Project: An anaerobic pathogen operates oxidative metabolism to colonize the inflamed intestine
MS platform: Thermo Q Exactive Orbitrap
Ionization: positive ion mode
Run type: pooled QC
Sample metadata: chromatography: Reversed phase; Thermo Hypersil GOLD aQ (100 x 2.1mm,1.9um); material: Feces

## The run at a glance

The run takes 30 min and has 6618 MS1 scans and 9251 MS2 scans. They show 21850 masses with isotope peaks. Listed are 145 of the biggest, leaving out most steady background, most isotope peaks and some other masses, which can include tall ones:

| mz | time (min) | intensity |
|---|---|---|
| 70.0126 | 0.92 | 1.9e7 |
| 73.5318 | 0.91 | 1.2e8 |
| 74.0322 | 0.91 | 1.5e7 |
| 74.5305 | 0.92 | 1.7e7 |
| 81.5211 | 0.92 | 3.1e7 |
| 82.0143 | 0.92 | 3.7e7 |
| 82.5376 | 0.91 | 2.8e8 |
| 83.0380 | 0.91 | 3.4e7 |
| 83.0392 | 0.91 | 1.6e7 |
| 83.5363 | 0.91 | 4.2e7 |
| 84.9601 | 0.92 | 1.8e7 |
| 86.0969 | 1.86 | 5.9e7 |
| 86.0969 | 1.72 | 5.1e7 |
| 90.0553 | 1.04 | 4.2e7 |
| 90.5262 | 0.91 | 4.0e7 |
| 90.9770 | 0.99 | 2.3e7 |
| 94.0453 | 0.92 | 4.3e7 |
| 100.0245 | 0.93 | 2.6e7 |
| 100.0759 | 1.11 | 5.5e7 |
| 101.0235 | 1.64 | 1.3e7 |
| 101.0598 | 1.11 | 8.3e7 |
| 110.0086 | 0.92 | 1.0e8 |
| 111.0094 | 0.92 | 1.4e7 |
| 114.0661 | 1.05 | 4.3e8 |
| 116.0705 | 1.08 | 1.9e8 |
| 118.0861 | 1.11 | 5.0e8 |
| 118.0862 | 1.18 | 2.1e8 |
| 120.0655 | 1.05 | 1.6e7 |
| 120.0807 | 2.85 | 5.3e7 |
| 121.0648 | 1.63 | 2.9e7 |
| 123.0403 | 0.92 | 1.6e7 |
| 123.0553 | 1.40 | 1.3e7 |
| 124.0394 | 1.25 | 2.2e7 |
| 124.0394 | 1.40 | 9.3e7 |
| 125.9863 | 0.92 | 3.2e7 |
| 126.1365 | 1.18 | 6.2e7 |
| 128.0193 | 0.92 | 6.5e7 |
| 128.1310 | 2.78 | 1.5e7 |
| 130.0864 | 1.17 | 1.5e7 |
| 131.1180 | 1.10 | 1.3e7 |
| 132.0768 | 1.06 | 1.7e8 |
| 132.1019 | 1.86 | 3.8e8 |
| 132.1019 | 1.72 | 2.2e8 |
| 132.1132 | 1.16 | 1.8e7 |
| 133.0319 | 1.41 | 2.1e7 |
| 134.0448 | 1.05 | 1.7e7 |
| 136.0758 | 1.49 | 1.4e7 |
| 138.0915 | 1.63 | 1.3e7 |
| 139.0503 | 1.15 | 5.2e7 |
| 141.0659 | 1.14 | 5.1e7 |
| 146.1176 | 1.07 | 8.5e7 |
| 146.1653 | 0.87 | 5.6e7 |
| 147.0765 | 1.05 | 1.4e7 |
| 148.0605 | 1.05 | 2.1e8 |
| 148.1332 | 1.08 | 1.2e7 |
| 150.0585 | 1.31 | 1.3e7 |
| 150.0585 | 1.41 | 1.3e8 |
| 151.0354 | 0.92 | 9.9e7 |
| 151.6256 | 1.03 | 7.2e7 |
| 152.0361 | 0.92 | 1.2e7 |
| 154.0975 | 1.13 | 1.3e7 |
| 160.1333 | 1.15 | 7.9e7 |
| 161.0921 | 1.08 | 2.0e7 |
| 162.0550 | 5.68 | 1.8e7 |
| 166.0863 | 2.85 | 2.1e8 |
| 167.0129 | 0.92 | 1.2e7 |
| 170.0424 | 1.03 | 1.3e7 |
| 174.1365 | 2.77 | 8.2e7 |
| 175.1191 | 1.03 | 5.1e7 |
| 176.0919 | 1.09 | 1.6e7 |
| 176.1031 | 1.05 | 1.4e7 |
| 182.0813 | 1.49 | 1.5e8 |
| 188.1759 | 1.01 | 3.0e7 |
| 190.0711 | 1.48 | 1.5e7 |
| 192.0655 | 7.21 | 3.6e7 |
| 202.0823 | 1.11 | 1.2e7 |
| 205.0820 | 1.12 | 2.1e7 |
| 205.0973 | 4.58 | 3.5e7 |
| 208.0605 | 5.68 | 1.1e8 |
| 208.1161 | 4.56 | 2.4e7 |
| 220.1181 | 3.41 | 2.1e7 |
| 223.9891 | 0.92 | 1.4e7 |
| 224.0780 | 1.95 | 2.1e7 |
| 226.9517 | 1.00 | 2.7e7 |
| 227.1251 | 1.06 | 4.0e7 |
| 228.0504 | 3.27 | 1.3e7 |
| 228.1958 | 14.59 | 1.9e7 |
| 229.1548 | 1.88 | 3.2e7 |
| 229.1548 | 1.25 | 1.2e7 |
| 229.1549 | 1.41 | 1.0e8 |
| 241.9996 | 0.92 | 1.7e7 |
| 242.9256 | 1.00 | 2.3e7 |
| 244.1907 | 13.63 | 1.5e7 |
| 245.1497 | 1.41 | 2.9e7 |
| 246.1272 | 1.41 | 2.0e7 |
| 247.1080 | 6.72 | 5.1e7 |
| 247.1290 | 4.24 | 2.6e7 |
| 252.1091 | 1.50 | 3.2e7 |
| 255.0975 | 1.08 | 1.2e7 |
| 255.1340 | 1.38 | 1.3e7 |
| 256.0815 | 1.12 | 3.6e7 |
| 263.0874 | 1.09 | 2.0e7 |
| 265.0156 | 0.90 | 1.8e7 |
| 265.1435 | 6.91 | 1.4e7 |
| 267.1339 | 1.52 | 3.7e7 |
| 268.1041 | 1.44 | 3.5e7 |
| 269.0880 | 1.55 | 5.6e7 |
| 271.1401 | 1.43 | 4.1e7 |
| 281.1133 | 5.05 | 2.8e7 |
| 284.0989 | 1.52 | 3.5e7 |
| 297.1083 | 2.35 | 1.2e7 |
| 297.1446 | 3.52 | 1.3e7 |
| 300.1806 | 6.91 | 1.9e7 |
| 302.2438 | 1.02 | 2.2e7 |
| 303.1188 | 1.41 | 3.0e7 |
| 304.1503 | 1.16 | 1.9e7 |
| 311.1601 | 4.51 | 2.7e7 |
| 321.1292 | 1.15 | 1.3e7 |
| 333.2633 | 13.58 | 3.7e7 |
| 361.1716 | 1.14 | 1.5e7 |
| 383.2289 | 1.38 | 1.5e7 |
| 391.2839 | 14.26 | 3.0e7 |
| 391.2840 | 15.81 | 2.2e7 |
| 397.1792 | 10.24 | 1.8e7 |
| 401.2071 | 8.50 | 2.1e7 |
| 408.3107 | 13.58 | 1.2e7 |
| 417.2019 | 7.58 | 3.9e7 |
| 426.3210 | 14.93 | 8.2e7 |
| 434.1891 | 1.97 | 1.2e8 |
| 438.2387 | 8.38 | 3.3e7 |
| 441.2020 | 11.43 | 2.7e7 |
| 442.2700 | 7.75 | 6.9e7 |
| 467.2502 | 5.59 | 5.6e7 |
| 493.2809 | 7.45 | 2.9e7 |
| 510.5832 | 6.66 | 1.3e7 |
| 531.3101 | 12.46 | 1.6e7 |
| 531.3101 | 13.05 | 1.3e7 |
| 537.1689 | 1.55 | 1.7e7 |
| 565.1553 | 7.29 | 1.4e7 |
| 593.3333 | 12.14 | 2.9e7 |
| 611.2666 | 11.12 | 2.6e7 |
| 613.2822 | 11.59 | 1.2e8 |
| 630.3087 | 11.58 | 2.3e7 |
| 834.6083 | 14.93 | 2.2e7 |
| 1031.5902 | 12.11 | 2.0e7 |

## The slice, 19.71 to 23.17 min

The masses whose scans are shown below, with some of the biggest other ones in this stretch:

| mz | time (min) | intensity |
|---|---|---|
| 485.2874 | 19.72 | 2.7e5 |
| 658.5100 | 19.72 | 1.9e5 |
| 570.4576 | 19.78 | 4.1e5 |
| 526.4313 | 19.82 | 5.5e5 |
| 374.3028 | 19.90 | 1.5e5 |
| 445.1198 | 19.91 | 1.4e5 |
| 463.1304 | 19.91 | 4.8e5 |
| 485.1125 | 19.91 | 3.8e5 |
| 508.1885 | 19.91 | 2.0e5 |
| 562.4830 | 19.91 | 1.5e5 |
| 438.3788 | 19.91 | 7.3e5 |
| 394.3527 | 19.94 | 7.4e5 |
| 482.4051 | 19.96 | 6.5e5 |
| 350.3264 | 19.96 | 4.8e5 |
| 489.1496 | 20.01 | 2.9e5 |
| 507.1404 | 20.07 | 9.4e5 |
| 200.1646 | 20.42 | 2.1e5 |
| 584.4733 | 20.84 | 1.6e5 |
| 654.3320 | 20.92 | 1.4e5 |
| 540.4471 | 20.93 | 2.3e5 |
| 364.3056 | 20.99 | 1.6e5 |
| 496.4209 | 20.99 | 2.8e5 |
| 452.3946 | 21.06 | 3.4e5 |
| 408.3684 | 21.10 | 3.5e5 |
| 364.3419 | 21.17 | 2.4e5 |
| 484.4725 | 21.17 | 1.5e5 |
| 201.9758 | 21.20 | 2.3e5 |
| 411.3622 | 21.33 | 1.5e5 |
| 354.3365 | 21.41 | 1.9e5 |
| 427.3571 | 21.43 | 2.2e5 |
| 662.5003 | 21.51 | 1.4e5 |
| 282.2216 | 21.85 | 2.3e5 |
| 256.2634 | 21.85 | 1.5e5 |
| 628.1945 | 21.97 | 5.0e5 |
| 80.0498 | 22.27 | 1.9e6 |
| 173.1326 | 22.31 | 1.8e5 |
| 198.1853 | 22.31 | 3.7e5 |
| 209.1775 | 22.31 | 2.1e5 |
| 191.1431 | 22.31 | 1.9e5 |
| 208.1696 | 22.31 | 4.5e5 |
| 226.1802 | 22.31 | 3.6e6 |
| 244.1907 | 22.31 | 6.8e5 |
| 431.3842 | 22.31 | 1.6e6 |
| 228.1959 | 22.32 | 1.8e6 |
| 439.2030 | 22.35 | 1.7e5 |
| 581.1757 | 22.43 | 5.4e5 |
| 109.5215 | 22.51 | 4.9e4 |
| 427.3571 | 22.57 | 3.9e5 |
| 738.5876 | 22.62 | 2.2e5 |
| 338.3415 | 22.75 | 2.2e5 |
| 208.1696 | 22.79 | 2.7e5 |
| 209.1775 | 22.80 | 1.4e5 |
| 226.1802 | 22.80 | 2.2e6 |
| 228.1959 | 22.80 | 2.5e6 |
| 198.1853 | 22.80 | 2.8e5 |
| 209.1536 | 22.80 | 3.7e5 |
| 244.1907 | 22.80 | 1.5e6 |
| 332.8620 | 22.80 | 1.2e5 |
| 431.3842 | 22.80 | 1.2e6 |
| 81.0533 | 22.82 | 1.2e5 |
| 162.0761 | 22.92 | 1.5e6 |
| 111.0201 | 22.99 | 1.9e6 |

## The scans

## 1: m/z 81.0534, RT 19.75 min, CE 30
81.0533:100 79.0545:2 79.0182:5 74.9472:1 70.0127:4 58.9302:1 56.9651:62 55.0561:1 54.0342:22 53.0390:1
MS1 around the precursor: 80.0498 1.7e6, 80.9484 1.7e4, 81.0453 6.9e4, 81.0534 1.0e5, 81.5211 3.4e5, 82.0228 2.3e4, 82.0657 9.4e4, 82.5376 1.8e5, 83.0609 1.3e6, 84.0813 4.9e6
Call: No confident formula. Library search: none. The spectrum may be mixed.

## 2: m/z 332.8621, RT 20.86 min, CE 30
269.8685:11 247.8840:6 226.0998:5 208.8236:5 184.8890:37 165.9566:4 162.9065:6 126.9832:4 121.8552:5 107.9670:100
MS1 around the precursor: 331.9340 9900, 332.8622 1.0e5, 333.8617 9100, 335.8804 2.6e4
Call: Likely inorganic or metal-containing ion.

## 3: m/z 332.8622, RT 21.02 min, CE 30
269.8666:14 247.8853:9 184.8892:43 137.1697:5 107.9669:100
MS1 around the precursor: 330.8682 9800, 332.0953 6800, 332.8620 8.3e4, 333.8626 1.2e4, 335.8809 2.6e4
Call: Likely inorganic or metal-containing ion.

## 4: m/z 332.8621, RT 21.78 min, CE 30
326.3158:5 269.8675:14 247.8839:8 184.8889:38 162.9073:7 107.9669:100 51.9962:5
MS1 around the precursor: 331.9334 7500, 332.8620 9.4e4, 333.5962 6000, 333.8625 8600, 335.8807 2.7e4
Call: Likely inorganic or metal-containing ion.

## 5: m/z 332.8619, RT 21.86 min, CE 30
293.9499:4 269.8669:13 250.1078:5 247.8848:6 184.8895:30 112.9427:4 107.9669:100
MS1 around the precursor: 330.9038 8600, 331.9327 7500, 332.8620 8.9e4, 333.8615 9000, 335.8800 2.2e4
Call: Likely inorganic or metal-containing ion.

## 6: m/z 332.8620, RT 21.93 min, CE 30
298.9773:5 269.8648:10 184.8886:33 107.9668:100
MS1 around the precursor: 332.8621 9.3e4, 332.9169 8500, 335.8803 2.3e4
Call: Likely inorganic or metal-containing ion.

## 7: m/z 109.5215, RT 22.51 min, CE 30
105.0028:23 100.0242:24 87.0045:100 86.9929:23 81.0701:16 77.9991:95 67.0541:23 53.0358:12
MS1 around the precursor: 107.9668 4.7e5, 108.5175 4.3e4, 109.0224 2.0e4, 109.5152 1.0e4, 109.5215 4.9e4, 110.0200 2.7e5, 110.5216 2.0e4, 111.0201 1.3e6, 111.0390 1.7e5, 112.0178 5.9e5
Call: No confident formula. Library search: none. The spectrum may be mixed.

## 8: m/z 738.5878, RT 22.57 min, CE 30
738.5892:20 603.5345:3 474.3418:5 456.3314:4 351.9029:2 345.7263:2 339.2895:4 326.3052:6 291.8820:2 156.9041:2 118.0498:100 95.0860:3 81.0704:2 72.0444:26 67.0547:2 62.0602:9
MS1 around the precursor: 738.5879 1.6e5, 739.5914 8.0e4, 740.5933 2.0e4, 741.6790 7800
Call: Formula only (level 4): C43H79NO8, [M+H]+.
Peak assignments:
  62.0602 C2H8NO+
  72.0444 C3H6NO+
  118.0498 C4H8NO3+
  326.3052 C20H40NO2+
  456.3314 C25H46NO6+
  474.3418 C25H48NO7+
  738.5892 precursor

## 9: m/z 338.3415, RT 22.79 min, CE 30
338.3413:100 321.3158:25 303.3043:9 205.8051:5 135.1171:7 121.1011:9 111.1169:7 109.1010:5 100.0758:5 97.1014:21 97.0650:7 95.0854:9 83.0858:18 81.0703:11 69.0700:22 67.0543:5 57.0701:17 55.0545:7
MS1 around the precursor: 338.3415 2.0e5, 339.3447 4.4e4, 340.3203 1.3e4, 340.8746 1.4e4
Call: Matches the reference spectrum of FA 22:1 amide: C22H43NO, ion [M+H]+. The chain is known only by its carbons and double bonds.
Peak assignments:
  55.0545 C4H7+
  57.0701 C4H9+
  67.0543 C5H7+
  69.0700 C5H9+
  81.0703 C6H9+
  83.0858 C6H11+
  95.0854 C7H11+
  97.1014 C7H13+
  100.0758 C5H10NO+
  109.1010 C8H13+
  111.1169 C8H15+
  121.1011 C9H13+
  135.1171 C10H15+
  303.3043 C22H39+
  321.3158 C22H41O+
  338.3413 precursor

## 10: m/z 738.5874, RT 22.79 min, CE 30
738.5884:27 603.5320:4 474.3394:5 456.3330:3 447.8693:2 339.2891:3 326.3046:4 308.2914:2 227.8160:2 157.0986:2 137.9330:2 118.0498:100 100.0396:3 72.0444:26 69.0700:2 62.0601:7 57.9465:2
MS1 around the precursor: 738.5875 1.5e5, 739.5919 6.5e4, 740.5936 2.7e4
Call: Formula C43H79NO8 ([M+H]+), rings plus double bonds: 5. No structure assigned.
Peak assignments:
  62.0601 C2H8NO+
  72.0444 C3H6NO+
  118.0498 C4H8NO3+
  326.3046 C20H40NO2+
  738.5884 precursor

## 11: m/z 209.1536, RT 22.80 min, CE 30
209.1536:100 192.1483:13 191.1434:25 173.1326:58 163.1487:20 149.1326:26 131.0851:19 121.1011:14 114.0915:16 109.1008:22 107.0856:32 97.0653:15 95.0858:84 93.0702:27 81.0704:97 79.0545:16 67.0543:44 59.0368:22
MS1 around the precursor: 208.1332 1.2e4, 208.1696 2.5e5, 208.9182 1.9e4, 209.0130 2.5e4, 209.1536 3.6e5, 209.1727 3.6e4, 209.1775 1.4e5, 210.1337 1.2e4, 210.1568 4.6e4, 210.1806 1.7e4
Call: The ion is C13H21O2+.
Peak assignments:
  67.0543 C5H7+
  79.0545 C6H7+
  81.0704 C6H9+
  93.0702 C7H9+
  95.0858 C7H11+
  97.0653 C6H9O+
  107.0856 C8H11+
  109.1008 C8H13+
  121.1011 C9H13+
  131.0851 C10H11+
  149.1326 C11H17+
  163.1487 C12H19+
  173.1326 C13H17+
  191.1434 C13H19O+
  209.1536 precursor

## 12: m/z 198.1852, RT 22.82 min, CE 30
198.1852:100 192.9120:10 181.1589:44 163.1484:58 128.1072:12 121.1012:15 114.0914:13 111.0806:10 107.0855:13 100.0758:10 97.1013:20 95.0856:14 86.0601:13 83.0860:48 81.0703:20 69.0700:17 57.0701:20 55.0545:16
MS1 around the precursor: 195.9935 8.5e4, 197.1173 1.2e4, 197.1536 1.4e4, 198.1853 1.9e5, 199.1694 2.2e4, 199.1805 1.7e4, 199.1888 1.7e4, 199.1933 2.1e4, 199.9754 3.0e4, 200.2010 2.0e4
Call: The ion is C12H24NO+.
Peak assignments:
  55.0545 C4H7+
  57.0701 C4H9+
  69.0700 C5H9+
  81.0703 C6H9+
  83.0860 C6H11+
  86.0601 C4H8NO+
  95.0856 C7H11+
  97.1013 C7H13+
  100.0758 C5H10NO+
  107.0855 C8H11+
  111.0806 C7H11O+
  114.0914 C6H12NO+
  121.1012 C9H13+
  128.1072 C7H14NO+
  163.1484 C12H19+
  181.1589 C12H21O+
  198.1852 precursor

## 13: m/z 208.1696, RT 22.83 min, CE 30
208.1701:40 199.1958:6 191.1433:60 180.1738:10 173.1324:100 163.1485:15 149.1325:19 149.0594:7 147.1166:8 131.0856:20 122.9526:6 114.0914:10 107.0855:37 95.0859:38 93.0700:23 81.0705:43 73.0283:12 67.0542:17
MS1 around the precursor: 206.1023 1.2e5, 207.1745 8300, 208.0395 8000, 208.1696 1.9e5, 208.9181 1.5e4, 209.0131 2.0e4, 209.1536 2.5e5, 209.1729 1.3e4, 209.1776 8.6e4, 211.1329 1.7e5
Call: The ion is C13H22NO+.
Peak assignments:
  67.0542 C5H7+
  81.0705 C6H9+
  93.0700 C7H9+
  95.0859 C7H11+
  107.0855 C8H11+
  114.0914 C6H12NO+
  131.0856 C10H11+
  147.1166 C11H15+
  149.1325 C11H17+
  163.1485 C12H19+
  173.1324 C13H17+
  180.1738 C12H22N+
  191.1433 C13H19O+
  208.1701 precursor

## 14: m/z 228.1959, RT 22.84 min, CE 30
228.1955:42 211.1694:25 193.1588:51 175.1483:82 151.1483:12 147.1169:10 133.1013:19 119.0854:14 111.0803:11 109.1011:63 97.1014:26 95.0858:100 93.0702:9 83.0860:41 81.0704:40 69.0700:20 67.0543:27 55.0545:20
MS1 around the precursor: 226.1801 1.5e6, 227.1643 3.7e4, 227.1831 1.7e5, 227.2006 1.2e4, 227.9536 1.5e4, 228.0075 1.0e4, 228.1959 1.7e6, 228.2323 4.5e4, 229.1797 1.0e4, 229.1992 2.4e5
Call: The ion is C13H26NO2+.
Peak assignments:
  55.0545 C4H7+
  67.0543 C5H7+
  69.0700 C5H9+
  81.0704 C6H9+
  83.0860 C6H11+
  93.0702 C7H9+
  95.0858 C7H11+
  97.1014 C7H13+
  109.1011 C8H13+
  111.0803 C7H11O+
  119.0854 C9H11+
  133.1013 C10H13+
  147.1169 C11H15+
  151.1483 C11H19+
  175.1483 C13H19+
  193.1588 C13H21O+
  211.1694 C13H23O2+
  228.1955 precursor

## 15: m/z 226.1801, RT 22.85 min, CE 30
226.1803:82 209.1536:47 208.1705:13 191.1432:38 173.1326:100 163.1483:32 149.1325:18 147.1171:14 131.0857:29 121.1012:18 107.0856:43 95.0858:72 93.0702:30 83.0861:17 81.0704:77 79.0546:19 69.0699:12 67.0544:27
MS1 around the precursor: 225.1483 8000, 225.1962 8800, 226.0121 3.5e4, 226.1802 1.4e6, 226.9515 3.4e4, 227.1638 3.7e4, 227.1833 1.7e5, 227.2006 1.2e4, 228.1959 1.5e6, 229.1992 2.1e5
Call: The ion is C13H24NO2+.
Peak assignments:
  67.0544 C5H7+
  69.0699 C5H9+
  79.0546 C6H7+
  81.0704 C6H9+
  83.0861 C6H11+
  93.0702 C7H9+
  95.0858 C7H11+
  107.0856 C8H11+
  121.1012 C9H13+
  131.0857 C10H11+
  147.1171 C11H15+
  149.1325 C11H17+
  163.1483 C12H19+
  173.1326 C13H17+
  191.1432 C13H19O+
  208.1705 C13H22NO+
  209.1536 C13H21O2+
  226.1803 precursor

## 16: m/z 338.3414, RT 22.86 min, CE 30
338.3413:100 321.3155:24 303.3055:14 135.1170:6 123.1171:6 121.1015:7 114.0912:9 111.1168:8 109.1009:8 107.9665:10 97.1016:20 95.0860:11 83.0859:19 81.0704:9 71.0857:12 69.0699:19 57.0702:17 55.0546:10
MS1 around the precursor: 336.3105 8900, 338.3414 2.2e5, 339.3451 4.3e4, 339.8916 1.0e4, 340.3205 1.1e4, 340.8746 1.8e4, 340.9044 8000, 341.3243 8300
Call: Tentative: FA 22:1 amide (C22H43NO, [M+H]+). Class: fatty acid amide.
Peak assignments:
  55.0546 C4H7+
  57.0702 C4H9+
  69.0699 C5H9+
  71.0857 C5H11+
  81.0704 C6H9+
  83.0859 C6H11+
  95.0860 C7H11+
  97.1016 C7H13+
  109.1009 C8H13+
  111.1168 C8H15+
  114.0912 C6H12NO+
  121.1015 C9H13+
  123.1171 C9H15+
  135.1170 C10H15+
  303.3055 C22H39+
  321.3155 C22H41O+
  338.3413 precursor

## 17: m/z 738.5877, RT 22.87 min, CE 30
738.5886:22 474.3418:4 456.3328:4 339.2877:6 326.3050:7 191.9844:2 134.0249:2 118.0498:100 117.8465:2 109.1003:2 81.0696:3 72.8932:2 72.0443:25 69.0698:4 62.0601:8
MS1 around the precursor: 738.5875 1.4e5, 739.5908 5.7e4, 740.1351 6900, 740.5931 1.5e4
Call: Formula C43H79NO8 ([M+H]+), rings plus double bonds: 5. No structure assigned.
Peak assignments:
  62.0601 C2H8NO+
  72.0443 C3H6NO+
  118.0498 C4H8NO3+
  326.3050 C20H40NO2+
  456.3328 C25H46NO6+
  474.3418 C25H48NO7+
  738.5886 precursor

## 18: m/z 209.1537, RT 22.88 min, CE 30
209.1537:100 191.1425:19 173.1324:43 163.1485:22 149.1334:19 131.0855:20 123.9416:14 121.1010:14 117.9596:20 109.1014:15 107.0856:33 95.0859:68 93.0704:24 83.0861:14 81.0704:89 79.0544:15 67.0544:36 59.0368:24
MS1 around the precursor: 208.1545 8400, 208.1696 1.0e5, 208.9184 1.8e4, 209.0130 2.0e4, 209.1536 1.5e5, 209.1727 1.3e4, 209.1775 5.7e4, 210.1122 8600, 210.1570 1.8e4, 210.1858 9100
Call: Elutes with scan 15, and the two masses fit one molecule, C13H23NO2, as [M+H]+ there and [M+H-NH3]+ here. So this ion is probably C13H21O2+.
Peak assignments:
  67.0544 C5H7+
  79.0544 C6H7+
  81.0704 C6H9+
  83.0861 C6H11+
  93.0704 C7H9+
  95.0859 C7H11+
  107.0856 C8H11+
  109.1014 C8H13+
  121.1010 C9H13+
  131.0855 C10H11+
  149.1334 C11H17+
  163.1485 C12H19+
  173.1324 C13H17+
  191.1425 C13H19O+
  209.1537 precursor

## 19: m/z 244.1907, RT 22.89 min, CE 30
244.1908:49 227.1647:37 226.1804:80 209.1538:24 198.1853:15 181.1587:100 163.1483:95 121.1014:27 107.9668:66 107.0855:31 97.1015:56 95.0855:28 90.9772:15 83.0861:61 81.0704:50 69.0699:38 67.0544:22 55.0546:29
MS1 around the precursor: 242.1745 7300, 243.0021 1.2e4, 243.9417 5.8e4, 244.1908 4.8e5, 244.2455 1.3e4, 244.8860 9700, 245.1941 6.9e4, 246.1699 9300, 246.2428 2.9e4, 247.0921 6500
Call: Level 3: related to the [M+H]+ ion of Brassylic acid, O=C(O)CCCCCCCCCCCC(=O)O, with +HN -O (-0.9840 Da). Likely C13H25NO3, observed as [M+H]+. Treat the relationship as a lead only.
Peak assignments:
  55.0546 C4H7+
  67.0544 C5H7+
  69.0699 C5H9+
  81.0704 C6H9+
  83.0861 C6H11+
  95.0855 C7H11+
  97.1015 C7H13+
  107.0855 C8H11+
  121.1014 C9H13+
  163.1483 C12H19+
  181.1587 C12H21O+
  198.1853 C12H24NO+
  209.1538 C13H21O2+
  226.1804 C13H24NO2+
  227.1647 C13H23O3+
  244.1908 precursor

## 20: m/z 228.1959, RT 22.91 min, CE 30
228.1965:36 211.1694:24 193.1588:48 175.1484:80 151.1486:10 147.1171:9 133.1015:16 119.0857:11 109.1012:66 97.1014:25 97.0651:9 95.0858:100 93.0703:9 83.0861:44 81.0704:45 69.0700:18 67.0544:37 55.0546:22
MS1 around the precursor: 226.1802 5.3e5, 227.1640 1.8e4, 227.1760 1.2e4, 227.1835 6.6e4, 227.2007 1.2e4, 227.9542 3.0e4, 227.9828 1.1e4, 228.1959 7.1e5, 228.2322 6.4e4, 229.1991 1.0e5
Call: The ion is C13H26NO2+.
Peak assignments:
  55.0546 C4H7+
  67.0544 C5H7+
  69.0700 C5H9+
  81.0704 C6H9+
  83.0861 C6H11+
  93.0703 C7H9+
  95.0858 C7H11+
  97.0651 C6H9O+
  97.1014 C7H13+
  109.1012 C8H13+
  119.0857 C9H11+
  133.1015 C10H13+
  147.1171 C11H15+
  151.1486 C11H19+
  175.1484 C13H19+
  193.1588 C13H21O+
  211.1694 C13H23O2+
  228.1965 precursor

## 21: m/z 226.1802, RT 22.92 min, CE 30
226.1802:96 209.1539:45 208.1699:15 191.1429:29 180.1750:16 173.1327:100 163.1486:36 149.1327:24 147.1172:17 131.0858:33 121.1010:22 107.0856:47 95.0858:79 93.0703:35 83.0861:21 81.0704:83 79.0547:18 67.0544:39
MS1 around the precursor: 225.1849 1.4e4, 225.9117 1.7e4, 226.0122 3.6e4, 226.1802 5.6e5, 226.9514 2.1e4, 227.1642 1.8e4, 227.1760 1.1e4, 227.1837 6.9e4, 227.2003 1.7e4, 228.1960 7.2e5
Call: Appears at about the same time as scan 19, and the two masses fit one molecule, C13H25NO3, as [M+H]+ there and [M+H-H2O]+ here. That would make the ion C13H24NO2+.
Peak assignments:
  67.0544 C5H7+
  79.0547 C6H7+
  81.0704 C6H9+
  83.0861 C6H11+
  93.0703 C7H9+
  95.0858 C7H11+
  107.0856 C8H11+
  121.1010 C9H13+
  131.0858 C10H11+
  147.1172 C11H15+
  149.1327 C11H17+
  163.1486 C12H19+
  173.1327 C13H17+
  180.1750 C12H22N+
  191.1429 C13H19O+
  208.1699 C13H22NO+
  209.1539 C13H21O2+
  226.1802 precursor

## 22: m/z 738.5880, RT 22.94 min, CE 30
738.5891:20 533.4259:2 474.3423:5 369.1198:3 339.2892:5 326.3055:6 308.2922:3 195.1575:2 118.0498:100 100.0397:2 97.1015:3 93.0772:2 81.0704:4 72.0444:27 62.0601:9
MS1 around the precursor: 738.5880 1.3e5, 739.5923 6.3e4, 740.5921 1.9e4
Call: Formula only (level 4): C43H79NO8, [M+H]+.
Peak assignments:
  62.0601 C2H8NO+
  72.0444 C3H6NO+
  118.0498 C4H8NO3+
  326.3055 C20H40NO2+
  339.2892 C21H39O3+
  474.3423 C25H48NO7+
  738.5891 precursor

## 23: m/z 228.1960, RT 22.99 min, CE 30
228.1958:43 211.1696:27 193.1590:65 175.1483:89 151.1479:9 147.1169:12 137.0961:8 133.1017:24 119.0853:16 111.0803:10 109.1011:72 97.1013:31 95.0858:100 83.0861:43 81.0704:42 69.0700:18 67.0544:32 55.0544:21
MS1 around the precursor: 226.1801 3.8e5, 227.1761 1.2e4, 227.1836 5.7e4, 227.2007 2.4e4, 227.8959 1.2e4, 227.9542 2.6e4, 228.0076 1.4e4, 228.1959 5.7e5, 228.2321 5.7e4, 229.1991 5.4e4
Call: The ion is C13H26NO2+. Class: Fatty Acyls.
Peak assignments:
  55.0544 C4H7+
  67.0544 C5H7+
  69.0700 C5H9+
  81.0704 C6H9+
  83.0861 C6H11+
  95.0858 C7H11+
  97.1013 C7H13+
  109.1011 C8H13+
  111.0803 C7H11O+
  119.0853 C9H11+
  133.1017 C10H13+
  147.1169 C11H15+
  151.1479 C11H19+
  175.1483 C13H19+
  193.1590 C13H21O+
  211.1696 C13H23O2+
  228.1958 precursor

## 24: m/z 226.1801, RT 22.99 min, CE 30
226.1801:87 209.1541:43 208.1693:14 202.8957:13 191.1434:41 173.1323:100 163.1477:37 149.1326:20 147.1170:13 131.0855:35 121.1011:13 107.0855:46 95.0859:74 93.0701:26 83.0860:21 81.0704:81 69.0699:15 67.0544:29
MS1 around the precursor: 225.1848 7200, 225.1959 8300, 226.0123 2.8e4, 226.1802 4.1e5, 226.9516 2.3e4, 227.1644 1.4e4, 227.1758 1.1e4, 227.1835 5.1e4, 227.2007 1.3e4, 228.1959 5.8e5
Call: Appears at about the same time as scan 19, and the two masses fit one molecule, C13H25NO3, as [M+H]+ there and [M+H-H2O]+ here. That would make the ion C13H24NO2+.
Peak assignments:
  67.0544 C5H7+
  69.0699 C5H9+
  81.0704 C6H9+
  83.0860 C6H11+
  93.0701 C7H9+
  95.0859 C7H11+
  107.0855 C8H11+
  121.1011 C9H13+
  131.0855 C10H11+
  147.1170 C11H15+
  149.1326 C11H17+
  163.1477 C12H19+
  173.1323 C13H17+
  191.1434 C13H19O+
  208.1693 C13H22NO+
  209.1541 C13H21O2+
  226.1801 precursor

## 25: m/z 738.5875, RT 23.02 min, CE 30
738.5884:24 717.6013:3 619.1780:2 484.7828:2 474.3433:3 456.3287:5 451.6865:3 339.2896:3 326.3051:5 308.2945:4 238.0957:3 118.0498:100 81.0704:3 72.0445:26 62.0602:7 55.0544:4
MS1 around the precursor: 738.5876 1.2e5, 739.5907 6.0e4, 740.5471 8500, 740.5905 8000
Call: Formula only (level 4): C43H79NO8, [M+H]+.
Peak assignments:
  55.0544 C4H7+
  62.0602 C2H8NO+
  72.0445 C3H6NO+
  118.0498 C4H8NO3+
  326.3051 C20H40NO2+
  738.5884 precursor

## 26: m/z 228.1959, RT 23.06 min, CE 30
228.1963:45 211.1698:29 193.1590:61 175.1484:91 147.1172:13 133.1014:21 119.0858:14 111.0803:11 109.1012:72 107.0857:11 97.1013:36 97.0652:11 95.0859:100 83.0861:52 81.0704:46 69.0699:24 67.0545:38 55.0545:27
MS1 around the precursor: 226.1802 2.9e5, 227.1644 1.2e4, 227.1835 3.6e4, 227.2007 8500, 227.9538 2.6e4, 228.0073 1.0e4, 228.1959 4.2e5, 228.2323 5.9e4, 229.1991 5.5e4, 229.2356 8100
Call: The ion is C13H26NO2+. Class: Fatty Acyls.
Peak assignments:
  55.0545 C4H7+
  67.0545 C5H7+
  69.0699 C5H9+
  81.0704 C6H9+
  83.0861 C6H11+
  95.0859 C7H11+
  97.0652 C6H9O+
  97.1013 C7H13+
  107.0857 C8H11+
  109.1012 C8H13+
  111.0803 C7H11O+
  119.0858 C9H11+
  133.1014 C10H13+
  147.1172 C11H15+
  175.1484 C13H19+
  193.1590 C13H21O+
  211.1698 C13H23O2+
  228.1963 precursor

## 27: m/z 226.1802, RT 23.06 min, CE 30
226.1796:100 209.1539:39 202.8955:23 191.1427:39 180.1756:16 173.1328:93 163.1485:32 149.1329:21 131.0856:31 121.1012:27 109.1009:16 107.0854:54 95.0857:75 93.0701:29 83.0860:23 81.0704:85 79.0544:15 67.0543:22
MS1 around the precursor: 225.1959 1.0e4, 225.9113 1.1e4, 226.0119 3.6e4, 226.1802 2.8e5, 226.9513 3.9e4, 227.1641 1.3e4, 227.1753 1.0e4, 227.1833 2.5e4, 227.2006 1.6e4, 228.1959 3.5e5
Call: Appears at about the same time as scan 19, and the two masses fit one molecule, C13H25NO3, as [M+H]+ there and [M+H-H2O]+ here. The ion is then C13H24NO2+.
Peak assignments:
  67.0543 C5H7+
  79.0544 C6H7+
  81.0704 C6H9+
  83.0860 C6H11+
  93.0701 C7H9+
  95.0857 C7H11+
  107.0854 C8H11+
  109.1009 C8H13+
  121.1012 C9H13+
  131.0856 C10H11+
  149.1329 C11H17+
  163.1485 C12H19+
  173.1328 C13H17+
  180.1756 C12H22N+
  191.1427 C13H19O+
  209.1539 C13H21O2+
  226.1796 precursor

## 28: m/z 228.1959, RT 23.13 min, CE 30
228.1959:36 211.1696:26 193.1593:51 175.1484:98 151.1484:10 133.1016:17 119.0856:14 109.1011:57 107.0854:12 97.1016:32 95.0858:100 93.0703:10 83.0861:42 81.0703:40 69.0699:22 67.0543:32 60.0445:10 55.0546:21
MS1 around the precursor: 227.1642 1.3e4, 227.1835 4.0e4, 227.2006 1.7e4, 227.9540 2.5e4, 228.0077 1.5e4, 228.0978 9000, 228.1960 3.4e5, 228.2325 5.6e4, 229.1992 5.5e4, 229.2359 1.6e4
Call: The ion is C13H26NO2+. Class: Fatty Acyls.
Peak assignments:
  55.0546 C4H7+
  60.0445 C2H6NO+
  67.0543 C5H7+
  69.0699 C5H9+
  81.0703 C6H9+
  83.0861 C6H11+
  93.0703 C7H9+
  95.0858 C7H11+
  97.1016 C7H13+
  107.0854 C8H11+
  109.1011 C8H13+
  119.0856 C9H11+
  133.1016 C10H13+
  151.1484 C11H19+
  175.1484 C13H19+
  193.1593 C13H21O+
  211.1696 C13H23O2+
  228.1959 precursor

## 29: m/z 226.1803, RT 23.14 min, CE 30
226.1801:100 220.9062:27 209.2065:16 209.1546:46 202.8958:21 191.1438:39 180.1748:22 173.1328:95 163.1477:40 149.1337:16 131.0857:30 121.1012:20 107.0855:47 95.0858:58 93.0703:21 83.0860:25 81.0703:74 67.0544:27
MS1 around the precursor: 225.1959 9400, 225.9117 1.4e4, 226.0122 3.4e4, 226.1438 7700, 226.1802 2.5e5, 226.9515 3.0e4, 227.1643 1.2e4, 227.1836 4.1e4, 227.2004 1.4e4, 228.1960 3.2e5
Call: This mass peaks at the same time as that of scan 19, and together they fit one molecule, C13H25NO3, as [M+H]+ there and [M+H-H2O]+ here. So this ion is probably C13H24NO2+.
Peak assignments:
  67.0544 C5H7+
  81.0703 C6H9+
  83.0860 C6H11+
  93.0703 C7H9+
  95.0858 C7H11+
  107.0855 C8H11+
  121.1012 C9H13+
  131.0857 C10H11+
  163.1477 C12H19+
  173.1328 C13H17+
  180.1748 C12H22N+
  191.1438 C13H19O+
  209.1546 C13H21O2+
  226.1801 precursor

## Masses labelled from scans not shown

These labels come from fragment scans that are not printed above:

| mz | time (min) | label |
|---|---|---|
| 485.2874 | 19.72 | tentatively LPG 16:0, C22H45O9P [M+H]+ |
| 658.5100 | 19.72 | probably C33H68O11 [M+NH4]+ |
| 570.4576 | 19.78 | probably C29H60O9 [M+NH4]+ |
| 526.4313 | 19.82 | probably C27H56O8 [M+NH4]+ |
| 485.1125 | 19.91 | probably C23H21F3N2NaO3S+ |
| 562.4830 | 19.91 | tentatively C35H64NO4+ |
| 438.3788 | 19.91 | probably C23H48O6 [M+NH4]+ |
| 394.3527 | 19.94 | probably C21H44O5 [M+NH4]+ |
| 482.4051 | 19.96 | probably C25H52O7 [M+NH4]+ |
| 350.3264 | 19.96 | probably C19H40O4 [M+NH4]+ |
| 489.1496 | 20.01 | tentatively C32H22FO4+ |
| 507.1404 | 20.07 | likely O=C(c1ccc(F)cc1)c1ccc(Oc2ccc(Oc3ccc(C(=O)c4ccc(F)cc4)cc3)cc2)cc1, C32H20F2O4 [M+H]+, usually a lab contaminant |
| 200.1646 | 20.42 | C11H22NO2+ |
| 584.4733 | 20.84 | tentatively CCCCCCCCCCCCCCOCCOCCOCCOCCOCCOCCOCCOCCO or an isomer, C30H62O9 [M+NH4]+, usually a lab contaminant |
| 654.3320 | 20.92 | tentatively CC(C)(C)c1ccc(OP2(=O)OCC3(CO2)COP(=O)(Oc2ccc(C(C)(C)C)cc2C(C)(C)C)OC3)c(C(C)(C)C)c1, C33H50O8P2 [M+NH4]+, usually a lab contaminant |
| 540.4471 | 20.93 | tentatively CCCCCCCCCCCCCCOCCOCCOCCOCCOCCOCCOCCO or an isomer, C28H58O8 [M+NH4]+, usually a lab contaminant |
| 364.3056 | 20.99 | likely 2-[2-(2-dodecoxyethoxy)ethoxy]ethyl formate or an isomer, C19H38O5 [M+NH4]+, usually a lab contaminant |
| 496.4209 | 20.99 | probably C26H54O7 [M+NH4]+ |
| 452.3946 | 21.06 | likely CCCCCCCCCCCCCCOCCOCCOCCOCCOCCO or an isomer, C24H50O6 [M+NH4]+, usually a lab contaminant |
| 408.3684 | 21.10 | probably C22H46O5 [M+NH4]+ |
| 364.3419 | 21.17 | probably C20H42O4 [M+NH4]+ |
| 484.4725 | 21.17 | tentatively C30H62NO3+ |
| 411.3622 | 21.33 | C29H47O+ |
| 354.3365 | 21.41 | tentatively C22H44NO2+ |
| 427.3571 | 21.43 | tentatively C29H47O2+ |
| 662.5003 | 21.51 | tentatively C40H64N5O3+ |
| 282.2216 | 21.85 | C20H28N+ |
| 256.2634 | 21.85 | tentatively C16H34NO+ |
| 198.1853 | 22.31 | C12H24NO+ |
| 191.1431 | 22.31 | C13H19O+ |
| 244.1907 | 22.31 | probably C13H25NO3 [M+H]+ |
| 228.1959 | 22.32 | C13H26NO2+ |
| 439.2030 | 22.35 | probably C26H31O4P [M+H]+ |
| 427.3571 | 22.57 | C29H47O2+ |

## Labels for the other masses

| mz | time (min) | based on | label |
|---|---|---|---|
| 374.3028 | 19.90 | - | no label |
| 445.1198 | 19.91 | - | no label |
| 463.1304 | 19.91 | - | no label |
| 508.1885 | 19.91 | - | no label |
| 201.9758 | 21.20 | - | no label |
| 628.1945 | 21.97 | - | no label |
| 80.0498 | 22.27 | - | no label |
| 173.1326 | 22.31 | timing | probably [M+H-H2O]+ of the molecule that gives 191.1431 (C13H18O) |
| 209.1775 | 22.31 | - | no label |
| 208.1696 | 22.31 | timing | probably [M+H-2H2O]+ of the molecule that gives 244.1907 (C13H25NO3) |
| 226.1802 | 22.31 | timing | probably [M+H-H2O]+ of the molecule that gives 244.1907 (C13H25NO3) |
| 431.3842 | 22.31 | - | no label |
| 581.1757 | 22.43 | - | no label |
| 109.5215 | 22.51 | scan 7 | no label |
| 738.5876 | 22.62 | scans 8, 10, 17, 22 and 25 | probably C43H79NO8 [M+H]+ |
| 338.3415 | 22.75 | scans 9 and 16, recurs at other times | putatively FA 22:1 amide, C22H43NO [M+H]+, usually a lab contaminant (perhaps background, or a peak's tail) |
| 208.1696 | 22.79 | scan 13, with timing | probably [M+H-2H2O]+ of the molecule that gives 244.1907 (C13H25NO3) |
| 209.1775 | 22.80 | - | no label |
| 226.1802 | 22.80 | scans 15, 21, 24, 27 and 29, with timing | probably [M+H-H2O]+ of the molecule that gives 244.1907 (C13H25NO3) |
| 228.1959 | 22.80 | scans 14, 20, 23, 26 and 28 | C13H26NO2+ |
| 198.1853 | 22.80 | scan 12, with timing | C12H24NO+, probably an in-source fragment of the molecule that gives 244.1907 (C13H25NO3) |
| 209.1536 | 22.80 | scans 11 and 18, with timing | C13H21O2+, probably an in-source fragment of the molecule that gives 244.1907 (C13H25NO3) |
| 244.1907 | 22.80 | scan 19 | probably C13H25NO3 [M+H]+ |
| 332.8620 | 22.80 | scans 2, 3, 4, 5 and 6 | probably an inorganic or metal-containing ion |
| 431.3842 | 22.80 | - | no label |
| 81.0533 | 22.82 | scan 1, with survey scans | probably an isotope peak of 80.0498 |
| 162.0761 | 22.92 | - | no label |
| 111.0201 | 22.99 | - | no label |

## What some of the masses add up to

- At 22.31 min, 3 masses probably come from one molecule, C13H25NO3: 244.1907 [M+H]+, 226.1802 [M+H-H2O]+ and 208.1696 [M+H-2H2O]+.
- At 22.31 min, 2 masses probably come from one molecule, C13H18O: 191.1431 [M+H]+ and 173.1326 [M+H-H2O]+.
- At 22.80 min, 5 masses probably come from one molecule, C13H25NO3: 244.1907 [M+H]+, 226.1802 [M+H-H2O]+, 208.1696 [M+H-2H2O]+, 198.1853 fragment and 209.1536 fragment.